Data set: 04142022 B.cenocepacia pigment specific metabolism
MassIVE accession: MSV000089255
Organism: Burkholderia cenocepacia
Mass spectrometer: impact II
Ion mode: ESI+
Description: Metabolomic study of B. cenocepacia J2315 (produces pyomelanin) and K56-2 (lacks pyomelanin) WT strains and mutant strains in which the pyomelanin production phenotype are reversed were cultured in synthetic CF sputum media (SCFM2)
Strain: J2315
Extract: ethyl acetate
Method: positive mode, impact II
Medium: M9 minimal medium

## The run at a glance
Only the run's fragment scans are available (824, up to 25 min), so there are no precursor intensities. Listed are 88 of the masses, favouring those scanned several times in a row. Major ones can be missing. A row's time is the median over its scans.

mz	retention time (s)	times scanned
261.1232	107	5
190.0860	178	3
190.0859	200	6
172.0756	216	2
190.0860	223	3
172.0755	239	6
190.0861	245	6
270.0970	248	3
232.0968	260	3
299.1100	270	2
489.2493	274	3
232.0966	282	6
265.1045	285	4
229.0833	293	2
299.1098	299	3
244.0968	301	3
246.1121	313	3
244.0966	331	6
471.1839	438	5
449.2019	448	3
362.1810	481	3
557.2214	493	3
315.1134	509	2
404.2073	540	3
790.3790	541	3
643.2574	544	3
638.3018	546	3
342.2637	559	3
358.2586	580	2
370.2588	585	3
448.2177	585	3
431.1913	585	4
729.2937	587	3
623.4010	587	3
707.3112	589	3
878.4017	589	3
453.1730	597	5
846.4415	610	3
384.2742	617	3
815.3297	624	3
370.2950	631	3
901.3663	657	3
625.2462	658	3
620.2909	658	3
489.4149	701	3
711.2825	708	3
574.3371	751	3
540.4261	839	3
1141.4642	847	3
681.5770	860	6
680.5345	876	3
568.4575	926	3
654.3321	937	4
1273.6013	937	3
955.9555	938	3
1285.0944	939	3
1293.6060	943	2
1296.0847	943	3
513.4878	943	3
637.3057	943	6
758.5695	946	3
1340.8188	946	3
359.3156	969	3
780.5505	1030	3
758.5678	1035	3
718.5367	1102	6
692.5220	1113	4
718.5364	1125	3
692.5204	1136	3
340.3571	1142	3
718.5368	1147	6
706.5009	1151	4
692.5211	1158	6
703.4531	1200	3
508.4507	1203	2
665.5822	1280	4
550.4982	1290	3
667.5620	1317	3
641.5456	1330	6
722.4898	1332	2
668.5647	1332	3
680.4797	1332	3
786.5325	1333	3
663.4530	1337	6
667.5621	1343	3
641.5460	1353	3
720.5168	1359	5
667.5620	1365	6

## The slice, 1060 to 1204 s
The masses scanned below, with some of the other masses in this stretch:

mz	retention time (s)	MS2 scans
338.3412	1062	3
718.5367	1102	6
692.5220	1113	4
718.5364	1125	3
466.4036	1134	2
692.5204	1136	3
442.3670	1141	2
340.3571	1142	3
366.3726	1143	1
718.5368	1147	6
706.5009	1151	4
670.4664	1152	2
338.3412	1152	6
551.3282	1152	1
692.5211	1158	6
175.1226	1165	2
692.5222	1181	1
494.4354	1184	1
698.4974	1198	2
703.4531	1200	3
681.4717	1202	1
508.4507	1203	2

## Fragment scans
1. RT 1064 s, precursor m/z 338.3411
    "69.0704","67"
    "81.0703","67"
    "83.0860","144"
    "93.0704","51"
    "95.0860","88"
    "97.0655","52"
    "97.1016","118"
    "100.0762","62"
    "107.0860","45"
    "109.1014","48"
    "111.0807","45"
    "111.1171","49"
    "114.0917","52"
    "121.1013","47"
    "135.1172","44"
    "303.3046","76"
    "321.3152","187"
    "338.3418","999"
C22H44NO+; most likely C22H43NO as [M+H]+. No structure assigned. Estimated probability 0.96. Likely class: Fatty Acyls.
Annotated peaks: 69.0704: C5H9+; 81.0703: C6H9+; 83.0860: C6H11+; 93.0704: C7H9+; 95.0860: C7H11+; 97.0655: C6H9O+; 97.1016: C7H13+; 100.0762: C5H10NO+; 107.0860: C8H11+; 109.1014: C8H13+; 111.0807: C7H11O+; 111.1171: C8H15+; 114.0917: C6H12NO+; 121.1013: C9H13+; 135.1172: C10H15+; 303.3046: C22H39+ (H2O + NH3 lost); 321.3152: C22H41O+ (NH3 lost); 338.3418: C22H44NO+ (precursor)

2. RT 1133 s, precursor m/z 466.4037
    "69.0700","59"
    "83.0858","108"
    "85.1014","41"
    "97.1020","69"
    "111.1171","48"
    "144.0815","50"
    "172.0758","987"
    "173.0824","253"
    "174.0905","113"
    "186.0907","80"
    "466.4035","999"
Formula candidates: C32H52NO+ 0.59. Top candidate: [M+H]+ of C32H51NO. Under C32H52NO+: fragments: 172.0758 C11H10NO+, 144.0815 C10H10N+, 111.1171 C8H15+, 97.1020 C7H13+, 85.1014 C6H13+, 83.0858 C6H11+, 69.0700 C5H9+.

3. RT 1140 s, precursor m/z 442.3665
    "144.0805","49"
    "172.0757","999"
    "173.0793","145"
Ion formula probably C29H48NO2+. Estimated probability 0.87.
Annotated peaks: 144.0805: C10H10N+; 172.0757: C11H10NO+

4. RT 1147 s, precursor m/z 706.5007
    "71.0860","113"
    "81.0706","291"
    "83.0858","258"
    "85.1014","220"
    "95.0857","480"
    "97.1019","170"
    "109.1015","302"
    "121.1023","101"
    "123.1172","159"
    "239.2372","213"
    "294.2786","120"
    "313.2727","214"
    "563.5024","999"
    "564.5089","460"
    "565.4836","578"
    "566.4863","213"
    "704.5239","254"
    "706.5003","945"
Tentatively the lipid PE 32:1;O (C37H72NO9P, [M+H]+). Estimated probability 0.78.
Annotated peaks: 71.0860: C5H11+; 81.0706: C6H9+; 83.0858: C6H11+; 85.1014: C6H13+; 95.0857: C7H11+; 97.1019: C7H13+; 109.1015: C8H13+; 121.1023: C9H13+; 123.1172: C9H15+; 239.2372: C16H31O+; 294.2786: C19H36NO+; 563.5024: C36H67O4+; 565.4836: C35H65O5+; 706.5003: C37H73NO9P+ (precursor)

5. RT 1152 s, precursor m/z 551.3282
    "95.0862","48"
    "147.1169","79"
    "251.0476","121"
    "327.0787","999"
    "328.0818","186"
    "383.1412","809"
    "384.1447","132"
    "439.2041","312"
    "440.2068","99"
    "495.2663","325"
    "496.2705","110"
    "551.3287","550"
Tentatively bis(2,4-ditert-butylphenyl) phenyl phosphate, CC(C)(C)c1ccc(OP(=O)(Oc2ccccc2)Oc2ccc(C(C)(C)C)cc2C(C)(C)C)c(C(C)(C)C)c1 (C34H47O4P, [M+H]+). Estimated probability 0.68. Likely class: Organic phosphoric acids and derivatives.
Chance of each structure for C34H47O4P [M+H]+: bis(2,4-ditert-butylphenyl) phenyl phosphate, CC(C)(C)c1ccc(OP(=O)(Oc2ccccc2)Oc2ccc(C(C)(C)C)cc2C(C)(C)C)c(C(C)(C)C)c1 (0.68); something else (0.32)
Annotated peaks: 95.0862: C7H11+; 147.1169: C11H15+; 251.0476: C12H12O4P+; 327.0787: C18H16O4P+; 383.1412: C22H24O4P+; 439.2041: C26H32O4P+; 495.2663: C30H40O4P+ (C4H8 lost); 551.3287: C34H48O4P+ (precursor)

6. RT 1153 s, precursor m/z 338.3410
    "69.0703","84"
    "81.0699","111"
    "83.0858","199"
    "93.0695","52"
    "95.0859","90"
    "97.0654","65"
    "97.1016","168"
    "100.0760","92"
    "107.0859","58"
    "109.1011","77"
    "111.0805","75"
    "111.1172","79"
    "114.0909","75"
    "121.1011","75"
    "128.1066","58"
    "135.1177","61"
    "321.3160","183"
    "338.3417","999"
C22H44NO+; most likely C22H43NO as [M+H]+. No structure assigned. Estimated probability 0.95. Likely class: Fatty Acyls.
Annotated peaks: 69.0703: C5H9+; 81.0699: C6H9+; 83.0858: C6H11+; 93.0695: C7H9+; 95.0859: C7H11+; 97.0654: C6H9O+; 97.1016: C7H13+; 100.0760: C5H10NO+; 107.0859: C8H11+; 109.1011: C8H13+; 111.0805: C7H11O+; 111.1172: C8H15+; 114.0909: C6H12NO+; 121.1011: C9H13+; 128.1066: C7H14NO+; 135.1177: C10H15+; 321.3160: C22H41O+ (NH3 lost); 338.3417: C22H44NO+ (precursor)

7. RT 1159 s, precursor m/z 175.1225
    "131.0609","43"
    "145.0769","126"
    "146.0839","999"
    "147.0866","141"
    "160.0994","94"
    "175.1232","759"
C11H15N2+; most likely C11H14N2 as [M+H]+. No structure assigned. Estimated probability 0.90.
Chance of each structure: 6-methyl-2-propyl-1H-benzimidazole, CCCc1nc2ccc(C)cc2[nH]1 as [M+H]+ (0.19); 1-ethyl-2,3-dimethylbenzimidazol-3-ium, CCn1c(C)[n+](C)c2ccccc21 as [M]+ (0.03); something else (0.78)
Annotated peaks: 131.0609: C8H7N2+ (C3H8 lost); 145.0769: C9H9N2+ (C2H6 lost); 146.0839: C9H10N2+•; 175.1232: C11H15N2+ (precursor)

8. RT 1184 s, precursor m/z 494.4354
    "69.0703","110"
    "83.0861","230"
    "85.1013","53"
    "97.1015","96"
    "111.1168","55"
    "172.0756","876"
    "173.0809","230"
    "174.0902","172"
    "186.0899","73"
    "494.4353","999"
By mass alone: 111.1168 C8H15+, 97.1015 C7H13+, 85.1013 C6H13+, 83.0861 C6H11+, 69.0703 C5H9+.

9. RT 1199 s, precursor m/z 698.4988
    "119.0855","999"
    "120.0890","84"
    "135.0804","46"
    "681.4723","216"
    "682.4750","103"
C42H68NO7+; most likely C42H64O7 as [M+NH4]+. No structure assigned. Estimated probability 0.72.
Chance of each structure for C42H64O7 [M+NH4]+: CCCCCCCCCCCCCCCCCC(=O)OCC(O)C1OC(c2ccc(C)c(C)c2)OC2COC(c3ccc(C)c(C)c3)OC21 (0.33); something else (0.67)
Annotated peaks: 119.0855: C9H11+; 135.0804: C9H11O+; 681.4723: C42H65O7+ (NH3 lost)

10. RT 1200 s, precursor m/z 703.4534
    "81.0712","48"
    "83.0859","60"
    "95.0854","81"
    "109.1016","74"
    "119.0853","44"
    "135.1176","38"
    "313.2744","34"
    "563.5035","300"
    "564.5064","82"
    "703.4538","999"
Comes out with scan 9, and together they fit one molecule, C42H64O7, as [M+NH4]+ there and [M+Na]+ here. So this ion is probably C42H64NaO7+.

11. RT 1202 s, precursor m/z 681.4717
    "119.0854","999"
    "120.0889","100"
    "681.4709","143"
Elutes with scan 9, and together they fit one molecule, C42H64O7, as [M+NH4]+ there and [M+H]+ here. That would make the ion C42H65O7+.
Annotated peaks: 119.0854: C9H11+; 681.4709: C42H65O7+ (precursor)

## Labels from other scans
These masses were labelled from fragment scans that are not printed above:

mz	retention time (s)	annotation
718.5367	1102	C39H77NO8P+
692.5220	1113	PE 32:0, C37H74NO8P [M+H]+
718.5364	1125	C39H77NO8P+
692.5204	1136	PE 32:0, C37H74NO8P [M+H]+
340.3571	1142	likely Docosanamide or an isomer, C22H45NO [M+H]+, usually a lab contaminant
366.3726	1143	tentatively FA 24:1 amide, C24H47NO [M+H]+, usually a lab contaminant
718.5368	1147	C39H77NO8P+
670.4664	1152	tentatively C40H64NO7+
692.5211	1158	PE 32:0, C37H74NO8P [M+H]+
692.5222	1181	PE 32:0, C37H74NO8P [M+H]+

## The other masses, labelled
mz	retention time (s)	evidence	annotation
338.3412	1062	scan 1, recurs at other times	probably C22H43NO [M+H]+ (perhaps background, or a peak's tail)
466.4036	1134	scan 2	unassigned
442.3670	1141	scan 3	tentatively C29H48NO2+
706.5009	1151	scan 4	tentatively PE 32:1;O, C37H72NO9P [M+H]+
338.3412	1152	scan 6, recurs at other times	probably C22H43NO [M+H]+ (perhaps background, or a peak's tail)
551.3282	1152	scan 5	tentatively bis(2,4-ditert-butylphenyl) phenyl phosphate, C34H47O4P [M+H]+, usually a lab contaminant
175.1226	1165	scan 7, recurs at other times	probably C11H14N2 [M+H]+ (perhaps background, or a peak's tail)
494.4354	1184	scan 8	unassigned
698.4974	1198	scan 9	probably C42H64O7 [M+NH4]+
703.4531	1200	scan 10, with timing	probably [M+Na]+ of the molecule that gives 698.4974 (C42H64O7)
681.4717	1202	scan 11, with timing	probably [M+H]+ of the molecule that gives 698.4974 (C42H64O7)
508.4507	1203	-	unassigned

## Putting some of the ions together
- At 1198 s, 3 masses probably come from one molecule, C42H64O7: 698.4974 [M+NH4]+, 681.4717 [M+H]+ and 703.4531 [M+Na]+.